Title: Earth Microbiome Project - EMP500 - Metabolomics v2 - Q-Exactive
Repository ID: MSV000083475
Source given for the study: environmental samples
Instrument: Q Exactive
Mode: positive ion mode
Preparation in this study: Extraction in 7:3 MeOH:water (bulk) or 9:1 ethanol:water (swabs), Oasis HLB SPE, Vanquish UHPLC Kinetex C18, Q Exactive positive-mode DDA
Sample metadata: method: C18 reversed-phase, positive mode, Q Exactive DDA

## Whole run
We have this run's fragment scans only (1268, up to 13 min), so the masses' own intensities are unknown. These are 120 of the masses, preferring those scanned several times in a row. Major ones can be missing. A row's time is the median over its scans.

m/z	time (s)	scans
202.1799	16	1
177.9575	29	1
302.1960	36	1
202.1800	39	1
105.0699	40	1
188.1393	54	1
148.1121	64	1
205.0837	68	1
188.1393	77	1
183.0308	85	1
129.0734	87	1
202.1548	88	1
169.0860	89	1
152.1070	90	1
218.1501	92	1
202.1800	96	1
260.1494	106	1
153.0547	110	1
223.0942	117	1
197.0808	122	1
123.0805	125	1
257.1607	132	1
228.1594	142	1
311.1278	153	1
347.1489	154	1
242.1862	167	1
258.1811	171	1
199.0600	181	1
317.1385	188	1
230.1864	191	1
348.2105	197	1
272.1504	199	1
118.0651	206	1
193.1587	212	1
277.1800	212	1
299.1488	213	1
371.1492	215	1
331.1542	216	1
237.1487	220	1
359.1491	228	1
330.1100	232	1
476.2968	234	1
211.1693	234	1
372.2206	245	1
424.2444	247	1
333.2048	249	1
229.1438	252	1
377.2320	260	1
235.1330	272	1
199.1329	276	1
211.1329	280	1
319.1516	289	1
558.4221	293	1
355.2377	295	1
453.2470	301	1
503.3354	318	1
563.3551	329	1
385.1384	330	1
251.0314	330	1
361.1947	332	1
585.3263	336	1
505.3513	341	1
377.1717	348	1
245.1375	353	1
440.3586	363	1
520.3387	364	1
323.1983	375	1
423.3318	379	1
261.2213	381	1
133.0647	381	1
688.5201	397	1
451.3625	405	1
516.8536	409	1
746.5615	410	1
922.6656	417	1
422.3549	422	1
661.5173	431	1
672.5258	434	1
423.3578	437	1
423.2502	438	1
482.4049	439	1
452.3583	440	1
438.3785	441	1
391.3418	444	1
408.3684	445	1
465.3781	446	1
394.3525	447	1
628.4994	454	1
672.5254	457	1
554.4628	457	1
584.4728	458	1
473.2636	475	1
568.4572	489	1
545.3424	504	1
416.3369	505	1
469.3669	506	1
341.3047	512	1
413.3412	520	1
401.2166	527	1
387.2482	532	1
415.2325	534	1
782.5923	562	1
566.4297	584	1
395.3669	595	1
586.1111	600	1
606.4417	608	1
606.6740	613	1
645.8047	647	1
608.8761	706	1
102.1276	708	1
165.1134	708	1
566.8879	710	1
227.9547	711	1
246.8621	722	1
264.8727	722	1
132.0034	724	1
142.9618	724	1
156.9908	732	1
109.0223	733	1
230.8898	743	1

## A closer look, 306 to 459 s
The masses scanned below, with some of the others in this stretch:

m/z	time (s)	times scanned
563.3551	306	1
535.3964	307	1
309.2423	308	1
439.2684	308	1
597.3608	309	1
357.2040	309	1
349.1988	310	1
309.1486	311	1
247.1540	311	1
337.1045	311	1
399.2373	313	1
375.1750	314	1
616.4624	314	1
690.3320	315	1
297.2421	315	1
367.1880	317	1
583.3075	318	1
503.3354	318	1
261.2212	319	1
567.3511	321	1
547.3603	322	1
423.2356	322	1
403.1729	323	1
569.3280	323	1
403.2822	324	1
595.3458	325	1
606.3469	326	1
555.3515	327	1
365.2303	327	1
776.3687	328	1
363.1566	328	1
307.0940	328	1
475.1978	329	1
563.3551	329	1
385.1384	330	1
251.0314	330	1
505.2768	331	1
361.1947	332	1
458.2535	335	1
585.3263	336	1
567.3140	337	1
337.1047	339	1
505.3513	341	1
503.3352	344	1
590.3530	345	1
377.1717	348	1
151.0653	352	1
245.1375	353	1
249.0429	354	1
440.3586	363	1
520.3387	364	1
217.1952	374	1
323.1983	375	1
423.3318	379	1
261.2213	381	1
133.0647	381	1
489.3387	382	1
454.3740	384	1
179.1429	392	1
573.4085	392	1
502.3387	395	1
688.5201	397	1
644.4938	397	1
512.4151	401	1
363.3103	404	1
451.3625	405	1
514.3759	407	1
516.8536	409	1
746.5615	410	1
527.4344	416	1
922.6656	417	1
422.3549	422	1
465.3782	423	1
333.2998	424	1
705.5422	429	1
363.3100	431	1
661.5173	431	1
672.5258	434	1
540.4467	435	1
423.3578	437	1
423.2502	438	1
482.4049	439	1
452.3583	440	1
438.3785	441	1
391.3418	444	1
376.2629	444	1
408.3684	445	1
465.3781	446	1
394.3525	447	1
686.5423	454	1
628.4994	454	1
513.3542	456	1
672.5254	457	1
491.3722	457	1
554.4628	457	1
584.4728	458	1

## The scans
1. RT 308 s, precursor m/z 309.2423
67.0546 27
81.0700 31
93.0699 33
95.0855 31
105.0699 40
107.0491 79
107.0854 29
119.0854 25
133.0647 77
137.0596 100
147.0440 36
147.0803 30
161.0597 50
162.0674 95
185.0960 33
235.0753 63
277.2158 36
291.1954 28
Tentative composition C19H33O3+.
Peak formulas, by exact mass: 67.0546 C5H7+; 81.0700 C6H9+; 93.0699 C7H9+; 95.0855 C7H11+; 105.0699 C8H9+; 107.0491 C7H7O+; 107.0854 C8H11+; 119.0854 C9H11+; 133.0647 C9H9O+; 137.0596 C8H9O2+; 147.0803 C10H11O+; 277.2158 C18H29O2+ loss of CH4O

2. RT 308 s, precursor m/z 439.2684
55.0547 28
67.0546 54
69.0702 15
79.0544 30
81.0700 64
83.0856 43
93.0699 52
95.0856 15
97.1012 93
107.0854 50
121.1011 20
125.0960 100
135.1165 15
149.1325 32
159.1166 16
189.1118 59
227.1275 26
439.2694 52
Tentative composition C24H39O7+.
Peak formulas, by exact mass: 55.0547 C4H7+; 67.0546 C5H7+; 69.0702 C5H9+; 79.0544 C6H7+; 81.0700 C6H9+; 83.0856 C6H11+; 93.0699 C7H9+; 95.0856 C7H11+; 97.1012 C7H13+; 107.0854 C8H11+; 121.1011 C9H13+; 125.0960 C8H13O+; 135.1165 C10H15+; 149.1325 C11H17+; 159.1166 C12H15+; 189.1118 C9H17O4+; 227.1275 C12H19O4+; 439.2694 C24H39O7+ precursor

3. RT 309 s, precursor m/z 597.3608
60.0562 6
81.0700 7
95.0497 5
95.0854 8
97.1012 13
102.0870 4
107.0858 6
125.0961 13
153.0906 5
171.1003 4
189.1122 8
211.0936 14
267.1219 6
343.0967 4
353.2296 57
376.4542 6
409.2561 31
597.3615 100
C30H54NaO10+; most likely C30H54O10 as [M+Na]+. No structure assigned.
Peak formulas, by exact mass: 81.0700 C6H9+; 95.0497 C6H7O+; 95.0854 C7H11+; 97.1012 C7H13+; 107.0858 C8H11+; 125.0961 C8H13O+; 153.0906 C9H13O2+; 189.1122 C9H17O4+; 211.0936 C9H16NaO4+; 267.1219 C14H19O5+; 353.2296 C18H34NaO5+; 409.2561 C21H38NaO6+; 597.3615 C30H54NaO10+ precursor

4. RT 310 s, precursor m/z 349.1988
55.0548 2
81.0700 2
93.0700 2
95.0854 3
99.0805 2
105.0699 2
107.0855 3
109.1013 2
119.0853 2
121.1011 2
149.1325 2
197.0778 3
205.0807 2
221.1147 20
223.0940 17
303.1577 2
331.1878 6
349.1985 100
Tentative composition C18H30NaO5+. This scan alone may not settle the call.
Peak formulas, by exact mass: 55.0548 C4H7+; 81.0700 C6H9+; 93.0700 C7H9+; 95.0854 C7H11+; 99.0805 C6H11O+; 105.0699 C8H9+; 107.0855 C8H11+; 109.1013 C8H13+; 119.0853 C9H11+; 121.1011 C9H13+; 149.1325 C11H17+; 197.0778 C8H14NaO4+; 221.1147 C11H18NaO3+; 223.0940 C10H16NaO4+; 303.1577 C16H24NaO4+ loss of C2H6O; 331.1878 C18H28NaO4+ loss of H2O; 349.1985 C18H30NaO5+ precursor

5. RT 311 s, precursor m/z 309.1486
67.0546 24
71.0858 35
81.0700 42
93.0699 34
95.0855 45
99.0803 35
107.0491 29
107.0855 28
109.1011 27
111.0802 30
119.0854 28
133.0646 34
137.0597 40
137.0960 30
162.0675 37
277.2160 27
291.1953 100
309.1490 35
Tentative composition C20H21O3+. This scan alone may not settle the call.
Peak formulas, by exact mass: 67.0546 C5H7+; 71.0858 C5H11+; 81.0700 C6H9+; 93.0699 C7H9+; 95.0855 C7H11+; 99.0803 C6H11O+; 107.0491 C7H7O+; 107.0855 C8H11+; 109.1011 C8H13+; 111.0802 C7H11O+; 119.0854 C9H11+; 133.0646 C9H9O+; 137.0597 C8H9O2+; 137.0960 C9H13O+; 162.0675 C10H10O2+•; 309.1490 C20H21O3+ precursor

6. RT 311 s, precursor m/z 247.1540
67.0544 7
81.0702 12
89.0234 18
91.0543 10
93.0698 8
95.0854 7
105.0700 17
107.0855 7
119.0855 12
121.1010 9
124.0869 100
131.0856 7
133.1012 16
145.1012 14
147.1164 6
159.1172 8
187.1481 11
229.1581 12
Ion formula C12H23O5+; adduct and structure open. This scan alone may not settle the call.

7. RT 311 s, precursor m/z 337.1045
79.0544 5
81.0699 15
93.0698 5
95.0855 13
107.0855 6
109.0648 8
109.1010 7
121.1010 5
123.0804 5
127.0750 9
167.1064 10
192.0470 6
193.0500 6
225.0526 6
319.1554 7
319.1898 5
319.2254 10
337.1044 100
C18H18NaO5+; most likely C18H18O5 as [M+Na]+. No structure assigned. This scan alone may not settle the call.
Peak formulas, by exact mass: 79.0544 C6H7+; 81.0699 C6H9+; 93.0698 C7H9+; 95.0855 C7H11+; 107.0855 C8H11+; 109.0648 C7H9O+; 109.1010 C8H13+; 121.1010 C9H13+; 123.0804 C8H11O+; 127.0750 C7H11O2+; 167.1064 C10H15O2+; 193.0500 C10H9O4+; 225.0526 C12H10NaO3+; 337.1044 C18H18NaO5+ precursor

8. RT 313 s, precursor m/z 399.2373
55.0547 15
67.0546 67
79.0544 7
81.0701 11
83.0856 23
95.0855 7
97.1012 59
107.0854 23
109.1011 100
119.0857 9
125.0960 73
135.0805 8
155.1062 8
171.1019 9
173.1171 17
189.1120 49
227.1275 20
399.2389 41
C21H35O7+; most likely C21H34O7 as [M+H]+. No structure assigned.
Peak formulas, by exact mass: 55.0547 C4H7+; 67.0546 C5H7+; 79.0544 C6H7+; 81.0701 C6H9+; 83.0856 C6H11+; 95.0855 C7H11+; 97.1012 C7H13+; 107.0854 C8H11+; 109.1011 C8H13+; 119.0857 C9H11+; 125.0960 C8H13O+; 135.0805 C9H11O+; 155.1062 C9H15O2+; 171.1019 C9H15O3+; 173.1171 C9H17O3+; 189.1120 C9H17O4+; 227.1275 C12H19O4+; 399.2389 C21H35O7+ precursor

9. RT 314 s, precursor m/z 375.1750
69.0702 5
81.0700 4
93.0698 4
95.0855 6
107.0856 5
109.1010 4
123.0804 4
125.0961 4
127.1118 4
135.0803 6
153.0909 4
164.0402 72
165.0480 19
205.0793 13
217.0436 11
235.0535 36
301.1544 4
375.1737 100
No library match. No formula scored well. Fragments with one fitting formula: 135.0803 C9H11O+, 127.1118 C8H15O+, 125.0961 C8H13O+, 123.0804 C8H11O+, 109.1010 C8H13+, 107.0856 C8H11+, 95.0855 C7H11+, 93.0698 C7H9+, 81.0700 C6H9+, 69.0702 C5H9+.

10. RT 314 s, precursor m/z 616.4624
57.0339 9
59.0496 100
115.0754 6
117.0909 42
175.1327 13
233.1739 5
Likely PPG (10), CC(O)COC(C)COC(C)COC(C)COC(C)COC(C)COC(C)COC(C)COC(C)COC(C)CO (C30H62O11, [M+NH4]+). Class: Organooxygen compounds.
Peak formulas, by exact mass: 57.0339 C3H5O+; 59.0496 C3H7O+; 115.0754 C6H11O2+; 117.0909 C6H13O2+; 175.1327 C9H19O3+; 233.1739 C12H25O4+
Chance of each structure for C30H62O11 [M+NH4]+: PPG (10), CC(O)COC(C)COC(C)COC(C)COC(C)COC(C)COC(C)COC(C)COC(C)COC(C)CO, p=0.81; CC(O)COC(C)COC(C)COC(C)COC(C)COCC(C)OCC(C)OCC(C)OCC(C)OCC(C)O, p=0.06; not listed, p=0.13

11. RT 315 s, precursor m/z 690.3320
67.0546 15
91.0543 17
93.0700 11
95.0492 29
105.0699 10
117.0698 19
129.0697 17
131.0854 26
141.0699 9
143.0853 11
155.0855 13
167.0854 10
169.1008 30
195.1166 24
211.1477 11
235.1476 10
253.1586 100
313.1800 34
C32H52NO15+; most likely C32H48O15 as [M+NH4]+. No structure assigned.
Peak formulas, by exact mass: 67.0546 C5H7+; 91.0543 C7H7+; 93.0700 C7H9+; 95.0492 C6H7O+; 105.0699 C8H9+; 117.0698 C9H9+; 129.0697 C10H9+; 131.0854 C10H11+; 141.0699 C11H9+; 143.0853 C11H11+; 155.0855 C12H11+; 167.0854 C13H11+; 169.1008 C13H13+; 195.1166 C15H15+; 211.1477 C16H19+; 235.1476 C18H19+; 253.1586 C18H21O+; 313.1800 C20H25O3+

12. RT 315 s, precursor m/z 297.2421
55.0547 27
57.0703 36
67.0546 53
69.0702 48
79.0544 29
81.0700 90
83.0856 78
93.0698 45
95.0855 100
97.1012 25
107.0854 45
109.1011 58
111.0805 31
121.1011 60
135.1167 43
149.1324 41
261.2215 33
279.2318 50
A weak lead: FA 18:1;O2, C18H34O4, [M+H-H2O]+.
Peak formulas, by exact mass: 55.0547 C4H7+; 57.0703 C4H9+; 67.0546 C5H7+; 69.0702 C5H9+; 79.0544 C6H7+; 81.0700 C6H9+; 83.0856 C6H11+; 93.0698 C7H9+; 95.0855 C7H11+; 97.1012 C7H13+; 107.0854 C8H11+; 109.1011 C8H13+; 111.0805 C7H11O+; 121.1011 C9H13+; 135.1167 C10H15+; 149.1324 C11H17+; 261.2215 C18H29O+ loss of 2 H2O; 279.2318 C18H31O2+ loss of H2O

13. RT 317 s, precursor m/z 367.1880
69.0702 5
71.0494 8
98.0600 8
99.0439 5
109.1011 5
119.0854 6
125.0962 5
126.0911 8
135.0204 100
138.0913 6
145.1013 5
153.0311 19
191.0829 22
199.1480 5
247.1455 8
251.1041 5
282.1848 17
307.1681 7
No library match. No formula scored well. Fragments with one fitting formula: 145.1013 C11H13+, 138.0913 C8H12NO+, 126.0911 C7H12NO+, 119.0854 C9H11+, 109.1011 C8H13+, 98.0600 C5H8NO+, 71.0494 C4H7O+.

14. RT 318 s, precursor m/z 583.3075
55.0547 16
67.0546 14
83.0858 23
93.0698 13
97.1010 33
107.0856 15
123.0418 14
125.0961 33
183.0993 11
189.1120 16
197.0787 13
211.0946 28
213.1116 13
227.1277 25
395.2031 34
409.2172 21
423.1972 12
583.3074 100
Tentative composition C28H48NaO11+.
Peak formulas, by exact mass: 55.0547 C4H7+; 67.0546 C5H7+; 83.0858 C6H11+; 93.0698 C7H9+; 97.1010 C7H13+; 107.0856 C8H11+; 123.0418 C5H8NaO2+; 125.0961 C8H13O+; 183.0993 C8H16NaO3+; 189.1120 C9H17O4+; 197.0787 C8H14NaO4+; 211.0946 C9H16NaO4+; 213.1116 C11H17O4+; 227.1277 C12H19O4+; 395.2031 C19H32NaO7+; 583.3074 C28H48NaO11+ precursor

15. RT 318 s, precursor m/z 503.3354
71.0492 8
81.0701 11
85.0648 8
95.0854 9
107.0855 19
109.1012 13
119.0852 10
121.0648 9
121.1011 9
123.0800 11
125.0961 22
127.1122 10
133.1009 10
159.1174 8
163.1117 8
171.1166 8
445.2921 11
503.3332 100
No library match. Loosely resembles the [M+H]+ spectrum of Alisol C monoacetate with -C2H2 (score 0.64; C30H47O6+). Ranked ion formulas (unconfirmed): C30H47O6+, score 0.28. Fragments with one fitting formula: 171.1166 C13H15+, 163.1117 C11H15O+, 133.1009 C10H13+, 127.1122 C8H15O+, 125.0961 C8H13O+, 123.0800 C8H11O+, 121.1011 C9H13+, 121.0648 C8H9O+, 119.0852 C9H11+, 109.1012 C8H13+, 107.0855 C8H11+, 95.0854 C7H11+, 85.0648 C5H9O+, 81.0701 C6H9+, 71.0492 C4H7O+.

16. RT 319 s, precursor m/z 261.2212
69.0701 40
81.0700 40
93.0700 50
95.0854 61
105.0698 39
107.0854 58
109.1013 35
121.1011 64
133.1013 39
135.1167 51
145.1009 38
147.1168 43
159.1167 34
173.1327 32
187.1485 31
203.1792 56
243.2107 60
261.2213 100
A weak lead: FA 18:3, C18H30O2, [M+H-H2O]+.
Peak formulas, by exact mass: 69.0701 C5H9+; 81.0700 C6H9+; 93.0700 C7H9+; 95.0854 C7H11+; 105.0698 C8H9+; 107.0854 C8H11+; 109.1013 C8H13+; 121.1011 C9H13+; 133.1013 C10H13+; 135.1167 C10H15+; 145.1009 C11H13+; 147.1168 C11H15+; 159.1167 C12H15+; 173.1327 C13H17+ loss of C5H12O; 187.1485 C14H19+ loss of C4H10O; 203.1792 C15H23+ loss of C3H6O; 243.2107 C18H27+ loss of H2O; 261.2213 C18H29O+ precursor

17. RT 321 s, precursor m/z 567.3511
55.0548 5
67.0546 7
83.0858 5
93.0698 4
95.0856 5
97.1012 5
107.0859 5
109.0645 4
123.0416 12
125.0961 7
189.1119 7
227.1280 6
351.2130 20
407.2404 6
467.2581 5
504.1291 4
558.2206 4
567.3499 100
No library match. No formula scored well. Fragments with one fitting formula: 125.0961 C8H13O+, 109.0645 C7H9O+, 107.0859 C8H11+, 97.1012 C7H13+, 95.0856 C7H11+, 93.0698 C7H9+, 83.0858 C6H11+, 67.0546 C5H7+.

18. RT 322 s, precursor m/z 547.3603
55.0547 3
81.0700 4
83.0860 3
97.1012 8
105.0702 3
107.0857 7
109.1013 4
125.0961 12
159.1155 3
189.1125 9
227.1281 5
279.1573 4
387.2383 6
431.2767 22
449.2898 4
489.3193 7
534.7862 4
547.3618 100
Tentative composition C30H52NaO7+. This scan alone may not settle the call.
Peak formulas, by exact mass: 55.0547 C4H7+; 81.0700 C6H9+; 83.0860 C6H11+; 97.1012 C7H13+; 105.0702 C8H9+; 107.0857 C8H11+; 109.1013 C8H13+; 125.0961 C8H13O+; 189.1125 C9H17O4+; 227.1281 C12H19O4+; 279.1573 C14H24NaO4+; 387.2383 C20H35O7+; 431.2767 C24H40NaO5+; 449.2898 C26H41O6+; 489.3193 C27H46NaO6+ loss of C3H6O; 547.3618 C30H52NaO7+ precursor

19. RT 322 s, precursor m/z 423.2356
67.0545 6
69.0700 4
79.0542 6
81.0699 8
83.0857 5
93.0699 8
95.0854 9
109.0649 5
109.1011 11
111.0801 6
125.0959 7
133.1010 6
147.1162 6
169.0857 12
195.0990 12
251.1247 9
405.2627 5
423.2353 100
Tentative composition C21H36NaO7+.
Peak formulas, by exact mass: 67.0545 C5H7+; 69.0700 C5H9+; 79.0542 C6H7+; 81.0699 C6H9+; 83.0857 C6H11+; 93.0699 C7H9+; 95.0854 C7H11+; 109.0649 C7H9O+; 109.1011 C8H13+; 111.0801 C7H11O+; 125.0959 C8H13O+; 133.1010 C10H13+; 147.1162 C11H15+; 169.0857 C9H13O3+; 195.0990 C9H16NaO3+; 251.1247 C12H20NaO4+; 423.2353 C21H36NaO7+ precursor

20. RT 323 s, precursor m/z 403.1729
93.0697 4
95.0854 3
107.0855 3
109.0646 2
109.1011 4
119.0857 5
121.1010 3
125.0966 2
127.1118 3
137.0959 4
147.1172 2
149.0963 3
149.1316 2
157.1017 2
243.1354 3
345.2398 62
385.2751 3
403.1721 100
Tentative composition C20H28NaO7+.

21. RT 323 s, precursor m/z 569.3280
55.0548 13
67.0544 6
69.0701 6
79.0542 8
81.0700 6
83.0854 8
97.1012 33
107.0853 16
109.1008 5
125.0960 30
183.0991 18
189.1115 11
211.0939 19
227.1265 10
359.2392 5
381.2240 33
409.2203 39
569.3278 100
Tentative composition C28H50NaO10+.
Peak formulas, by exact mass: 55.0548 C4H7+; 67.0544 C5H7+; 69.0701 C5H9+; 79.0542 C6H7+; 81.0700 C6H9+; 83.0854 C6H11+; 97.1012 C7H13+; 107.0853 C8H11+; 109.1008 C8H13+; 125.0960 C8H13O+; 183.0991 C8H16NaO3+; 189.1115 C9H17O4+; 211.0939 C9H16NaO4+; 359.2392 C17H36NaO6+; 381.2240 C19H34NaO6+; 409.2203 C20H34NaO7+; 569.3278 C28H50NaO10+ precursor

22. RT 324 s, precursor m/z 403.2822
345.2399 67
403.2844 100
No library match. Ranked ion formulas (unconfirmed): C23H40NaO4+, score 0.08.

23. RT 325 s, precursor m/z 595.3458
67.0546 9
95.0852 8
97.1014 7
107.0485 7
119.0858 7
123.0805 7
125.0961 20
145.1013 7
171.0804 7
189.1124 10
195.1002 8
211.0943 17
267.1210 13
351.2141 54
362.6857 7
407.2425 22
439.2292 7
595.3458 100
C30H52NaO10+; most likely C30H52O10 as [M+Na]+. No structure assigned. This scan alone may not settle the call.
Peak formulas, by exact mass: 67.0546 C5H7+; 95.0852 C7H11+; 97.1014 C7H13+; 107.0485 C7H7O+; 119.0858 C9H11+; 123.0805 C8H11O+; 125.0961 C8H13O+; 145.1013 C11H13+; 171.0804 C12H11O+; 189.1124 C9H17O4+; 211.0943 C9H16NaO4+; 267.1210 C12H20NaO5+; 351.2141 C18H32NaO5+; 407.2425 C23H35O6+; 439.2292 C21H36NaO8+; 595.3458 C30H52NaO10+ precursor

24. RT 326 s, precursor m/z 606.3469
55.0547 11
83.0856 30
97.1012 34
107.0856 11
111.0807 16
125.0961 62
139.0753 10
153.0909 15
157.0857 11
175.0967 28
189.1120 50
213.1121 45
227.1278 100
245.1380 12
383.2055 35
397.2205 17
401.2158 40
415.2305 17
Tentative composition C29H52NO12+.
Peak formulas, by exact mass: 55.0547 C4H7+; 83.0856 C6H11+; 97.1012 C7H13+; 107.0856 C8H11+; 111.0807 C7H11O+; 125.0961 C8H13O+; 139.0753 C8H11O2+; 153.0909 C9H13O2+; 157.0857 C8H13O3+; 175.0967 C8H15O4+; 189.1120 C9H17O4+; 213.1121 C11H17O4+; 227.1278 C12H19O4+; 245.1380 C12H21O5+; 383.2055 C20H31O7+; 401.2158 C20H33O8+

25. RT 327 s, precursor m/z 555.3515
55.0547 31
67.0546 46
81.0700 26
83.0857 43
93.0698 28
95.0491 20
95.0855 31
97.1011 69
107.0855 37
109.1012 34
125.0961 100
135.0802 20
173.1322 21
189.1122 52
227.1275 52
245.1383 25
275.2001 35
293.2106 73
Tentative composition C30H51O9+.
Peak formulas, by exact mass: 55.0547 C4H7+; 67.0546 C5H7+; 81.0700 C6H9+; 83.0857 C6H11+; 93.0698 C7H9+; 95.0491 C6H7O+; 95.0855 C7H11+; 97.1011 C7H13+; 107.0855 C8H11+; 109.1012 C8H13+; 125.0961 C8H13O+; 135.0802 C9H11O+; 173.1322 C13H17+; 189.1122 C9H17O4+; 227.1275 C12H19O4+; 245.1383 C12H21O5+; 275.2001 C18H27O2+; 293.2106 C18H29O3+

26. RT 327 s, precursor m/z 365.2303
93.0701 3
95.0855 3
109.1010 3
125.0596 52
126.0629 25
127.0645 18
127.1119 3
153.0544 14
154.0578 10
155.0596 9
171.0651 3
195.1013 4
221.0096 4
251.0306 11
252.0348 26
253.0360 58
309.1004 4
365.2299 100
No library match. No formula scored well. Fragments with one fitting formula: 171.0651 C8H11O4+, 153.0544 C8H9O3+, 127.1119 C8H15O+, 125.0596 C7H9O2+, 109.1010 C8H13+, 95.0855 C7H11+, 93.0701 C7H9+.

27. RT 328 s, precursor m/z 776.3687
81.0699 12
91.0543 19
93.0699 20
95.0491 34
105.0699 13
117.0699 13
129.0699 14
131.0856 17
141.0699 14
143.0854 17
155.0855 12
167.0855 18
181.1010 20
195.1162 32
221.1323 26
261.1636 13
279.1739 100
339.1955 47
C36H58NO17+; most likely C36H54O17 as [M+NH4]+. No structure assigned.
Peak formulas, by exact mass: 81.0699 C6H9+; 91.0543 C7H7+; 93.0699 C7H9+; 95.0491 C6H7O+; 105.0699 C8H9+; 117.0699 C9H9+; 129.0699 C10H9+; 131.0856 C10H11+; 141.0699 C11H9+; 143.0854 C11H11+; 155.0855 C12H11+; 167.0855 C13H11+; 181.1010 C14H13+; 195.1162 C15H15+; 221.1323 C17H17+; 261.1636 C20H21+; 279.1739 C20H23O+; 339.1955 C22H27O3+

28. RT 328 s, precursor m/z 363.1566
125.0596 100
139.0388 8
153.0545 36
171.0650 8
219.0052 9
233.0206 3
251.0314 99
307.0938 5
C16H28O7P+; most likely C16H27O7P as [M+H]+. No structure assigned.
Peak formulas, by exact mass: 125.0596 C7H9O2+; 139.0388 C7H7O3+; 153.0545 C8H9O3+; 171.0650 C8H11O4+; 219.0052 C7H8O6P+; 251.0314 C8H12O7P+; 307.0938 C12H20O7P+ loss of C4H8

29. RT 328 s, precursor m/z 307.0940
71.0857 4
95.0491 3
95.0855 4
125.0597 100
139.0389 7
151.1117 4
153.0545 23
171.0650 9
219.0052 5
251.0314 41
C17H16NaO4+; most likely C17H16O4 as [M+Na]+. No structure assigned. This scan alone may not settle the call.
Peak formulas, by exact mass: 125.0597 C7H9O2+; 139.0389 C7H7O3+; 153.0545 C8H9O3+; 171.0650 C8H11O4+; 251.0314 C13H8NaO4+ loss of C4H8

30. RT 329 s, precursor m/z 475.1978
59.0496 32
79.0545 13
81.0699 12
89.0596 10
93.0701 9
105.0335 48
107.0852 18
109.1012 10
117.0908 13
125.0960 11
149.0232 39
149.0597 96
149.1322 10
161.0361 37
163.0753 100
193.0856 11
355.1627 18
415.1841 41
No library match. No formula scored well. Fragments with one fitting formula: 149.1322 C11H17+, 125.0960 C8H13O+, 117.0908 C6H13O2+, 109.1012 C8H13+, 107.0852 C8H11+, 93.0701 C7H9+, 89.0596 C4H9O2+, 81.0699 C6H9+, 79.0545 C6H7+, 59.0496 C3H7O+.

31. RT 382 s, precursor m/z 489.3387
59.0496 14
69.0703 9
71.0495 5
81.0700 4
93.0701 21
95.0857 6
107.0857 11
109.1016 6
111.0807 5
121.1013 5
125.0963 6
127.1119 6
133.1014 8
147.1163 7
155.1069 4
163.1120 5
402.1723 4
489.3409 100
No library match. No formula scored well. Fragments with one fitting formula: 163.1120 C11H15O+, 155.1069 C9H15O2+, 147.1163 C11H15+, 133.1014 C10H13+, 127.1119 C8H15O+, 125.0963 C8H13O+, 121.1013 C9H13+, 111.0807 C7H11O+, 109.1016 C8H13+, 107.0857 C8H11+, 95.0857 C7H11+, 93.0701 C7H9+, 81.0700 C6H9+, 71.0495 C4H7O+, 69.0703 C5H9+, 59.0496 C3H7O+.

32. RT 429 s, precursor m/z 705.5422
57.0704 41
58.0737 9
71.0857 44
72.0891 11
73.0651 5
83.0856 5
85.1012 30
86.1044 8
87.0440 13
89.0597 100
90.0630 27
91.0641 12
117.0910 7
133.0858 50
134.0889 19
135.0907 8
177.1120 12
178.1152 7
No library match. Ranked ion formulas (unconfirmed): C39H78O8P+, score 0.66. The first would be C39H77O8P as [M+H]+. If C39H78O8P+: peaks explained: 117.0910 C6H13O2+, 87.0440 C4H7O2+, 85.1012 C6H13+, 83.0856 C6H11+, 73.0651 C4H9O+, 71.0857 C5H11+, 57.0704 C4H9+.

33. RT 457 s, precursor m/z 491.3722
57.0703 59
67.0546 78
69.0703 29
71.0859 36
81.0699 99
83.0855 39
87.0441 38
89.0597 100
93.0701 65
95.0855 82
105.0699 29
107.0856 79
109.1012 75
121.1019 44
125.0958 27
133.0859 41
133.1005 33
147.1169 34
Tentative composition C30H51O5+. This scan alone may not settle the call.
Peak formulas, by exact mass: 57.0703 C4H9+; 67.0546 C5H7+; 69.0703 C5H9+; 71.0859 C5H11+; 81.0699 C6H9+; 83.0855 C6H11+; 87.0441 C4H7O2+; 93.0701 C7H9+; 95.0855 C7H11+; 105.0699 C8H9+; 107.0856 C8H11+; 109.1012 C8H13+; 121.1019 C9H13+; 125.0958 C8H13O+; 133.1005 C10H13+; 147.1169 C11H15+

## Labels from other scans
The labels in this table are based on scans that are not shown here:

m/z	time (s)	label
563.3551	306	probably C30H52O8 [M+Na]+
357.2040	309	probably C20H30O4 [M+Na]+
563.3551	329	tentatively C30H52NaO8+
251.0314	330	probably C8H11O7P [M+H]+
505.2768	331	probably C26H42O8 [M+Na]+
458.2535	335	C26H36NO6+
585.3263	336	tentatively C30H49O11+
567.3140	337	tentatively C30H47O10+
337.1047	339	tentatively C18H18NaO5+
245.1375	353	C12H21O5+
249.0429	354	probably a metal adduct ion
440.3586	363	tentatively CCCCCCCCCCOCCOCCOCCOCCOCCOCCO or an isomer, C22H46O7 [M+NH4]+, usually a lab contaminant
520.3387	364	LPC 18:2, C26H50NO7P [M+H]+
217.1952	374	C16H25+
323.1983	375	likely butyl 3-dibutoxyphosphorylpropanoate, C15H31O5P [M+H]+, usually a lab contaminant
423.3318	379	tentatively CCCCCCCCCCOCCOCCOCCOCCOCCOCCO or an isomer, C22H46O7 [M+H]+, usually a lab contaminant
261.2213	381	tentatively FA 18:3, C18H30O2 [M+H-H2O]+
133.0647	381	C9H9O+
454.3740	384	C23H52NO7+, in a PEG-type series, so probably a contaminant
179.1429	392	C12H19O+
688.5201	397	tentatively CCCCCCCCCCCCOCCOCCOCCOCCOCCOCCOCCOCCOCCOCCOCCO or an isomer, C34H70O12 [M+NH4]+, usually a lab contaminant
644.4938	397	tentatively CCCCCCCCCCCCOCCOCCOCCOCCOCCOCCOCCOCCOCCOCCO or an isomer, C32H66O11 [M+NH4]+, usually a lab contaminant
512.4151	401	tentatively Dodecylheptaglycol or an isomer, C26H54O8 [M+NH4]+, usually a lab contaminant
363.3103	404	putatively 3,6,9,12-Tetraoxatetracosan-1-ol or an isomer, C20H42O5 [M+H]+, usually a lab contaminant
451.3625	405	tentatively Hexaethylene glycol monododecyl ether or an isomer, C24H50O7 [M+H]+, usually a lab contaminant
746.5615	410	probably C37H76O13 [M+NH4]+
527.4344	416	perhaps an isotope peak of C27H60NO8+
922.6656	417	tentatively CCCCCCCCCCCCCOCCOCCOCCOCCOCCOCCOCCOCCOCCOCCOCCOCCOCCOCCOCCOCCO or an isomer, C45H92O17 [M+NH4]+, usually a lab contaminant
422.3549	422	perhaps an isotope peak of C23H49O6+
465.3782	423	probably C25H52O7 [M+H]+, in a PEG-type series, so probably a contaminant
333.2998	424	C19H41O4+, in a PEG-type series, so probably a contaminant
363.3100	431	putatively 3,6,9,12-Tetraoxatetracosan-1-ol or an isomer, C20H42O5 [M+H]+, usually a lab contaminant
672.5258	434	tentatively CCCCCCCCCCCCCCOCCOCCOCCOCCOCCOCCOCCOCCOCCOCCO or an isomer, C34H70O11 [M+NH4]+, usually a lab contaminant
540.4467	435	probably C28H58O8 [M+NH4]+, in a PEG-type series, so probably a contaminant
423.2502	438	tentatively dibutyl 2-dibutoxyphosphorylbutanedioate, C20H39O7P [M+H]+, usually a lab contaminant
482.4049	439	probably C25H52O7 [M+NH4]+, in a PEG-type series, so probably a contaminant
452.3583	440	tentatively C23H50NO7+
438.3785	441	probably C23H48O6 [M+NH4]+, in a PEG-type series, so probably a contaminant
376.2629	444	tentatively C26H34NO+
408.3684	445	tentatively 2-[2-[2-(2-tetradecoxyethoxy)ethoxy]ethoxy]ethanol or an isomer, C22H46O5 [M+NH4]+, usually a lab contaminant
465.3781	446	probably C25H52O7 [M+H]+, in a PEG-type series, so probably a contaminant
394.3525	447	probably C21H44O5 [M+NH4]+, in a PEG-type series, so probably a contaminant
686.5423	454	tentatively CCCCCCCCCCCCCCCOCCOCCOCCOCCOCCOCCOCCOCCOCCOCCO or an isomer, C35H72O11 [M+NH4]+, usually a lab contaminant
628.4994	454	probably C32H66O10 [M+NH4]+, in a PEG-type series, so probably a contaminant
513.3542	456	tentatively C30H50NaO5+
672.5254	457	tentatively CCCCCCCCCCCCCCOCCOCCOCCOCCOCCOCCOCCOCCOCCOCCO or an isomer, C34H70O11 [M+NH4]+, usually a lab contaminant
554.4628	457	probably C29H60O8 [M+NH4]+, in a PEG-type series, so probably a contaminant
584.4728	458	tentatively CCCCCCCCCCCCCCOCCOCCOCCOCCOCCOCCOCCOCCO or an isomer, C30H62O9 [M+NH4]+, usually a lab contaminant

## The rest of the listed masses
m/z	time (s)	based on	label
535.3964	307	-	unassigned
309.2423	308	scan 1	tentatively C19H33O3+
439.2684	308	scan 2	tentatively C24H39O7+
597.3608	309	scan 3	probably C30H54O10 [M+Na]+
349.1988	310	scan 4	tentatively C18H30NaO5+
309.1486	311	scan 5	tentatively C20H21O3+
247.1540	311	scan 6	probably C12H23O5+
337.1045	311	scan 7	probably C18H18O5 [M+Na]+
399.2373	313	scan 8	probably C21H34O7 [M+H]+
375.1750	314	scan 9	unassigned
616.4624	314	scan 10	likely PPG (10), C30H62O11 [M+NH4]+, usually a lab contaminant
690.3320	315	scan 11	probably C32H48O15 [M+NH4]+
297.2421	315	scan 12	tentatively FA 18:1;O2, C18H34O4 [M+H-H2O]+
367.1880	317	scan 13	unassigned
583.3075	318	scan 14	tentatively C28H48NaO11+
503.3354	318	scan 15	unassigned
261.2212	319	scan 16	tentatively FA 18:3, C18H30O2 [M+H-H2O]+
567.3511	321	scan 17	unassigned
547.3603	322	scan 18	tentatively C30H52NaO7+
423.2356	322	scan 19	tentatively C21H36NaO7+
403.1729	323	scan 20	tentatively C20H28NaO7+
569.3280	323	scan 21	tentatively C28H50NaO10+
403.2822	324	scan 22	unassigned
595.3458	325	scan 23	probably C30H52O10 [M+Na]+
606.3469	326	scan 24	tentatively C29H52NO12+
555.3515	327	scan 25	tentatively C30H51O9+
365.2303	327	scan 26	unassigned
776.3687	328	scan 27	probably C36H54O17 [M+NH4]+
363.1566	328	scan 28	probably C16H27O7P [M+H]+
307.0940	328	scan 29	probably C17H16O4 [M+Na]+
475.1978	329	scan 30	unassigned
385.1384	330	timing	probably [M+Na]+ of the molecule that gives 363.1566 (C16H27O7P)
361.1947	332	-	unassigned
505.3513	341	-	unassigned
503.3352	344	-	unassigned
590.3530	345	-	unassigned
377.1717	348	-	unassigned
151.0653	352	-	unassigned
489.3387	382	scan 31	unassigned
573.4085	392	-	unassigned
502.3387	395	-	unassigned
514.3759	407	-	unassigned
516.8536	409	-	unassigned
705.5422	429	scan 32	unassigned
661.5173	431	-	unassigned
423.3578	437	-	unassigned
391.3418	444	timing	probably [M+H]+ of the molecule that gives 408.3684 (C22H46O5), usually a lab contaminant
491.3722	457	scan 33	tentatively C30H51O5+

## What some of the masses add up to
- At 328 s, 2 masses probably come from one molecule, C16H27O7P: 363.1566 [M+H]+ and 385.1384 [M+Na]+.
- At 445 s, 2 masses probably come from one molecule, tentatively 2-[2-[2-(2-tetradecoxyethoxy)ethoxy]ethoxy]ethanol or an isomer (C22H46O5), usually a lab contaminant: 408.3684 [M+NH4]+ and 391.3418 [M+H]+.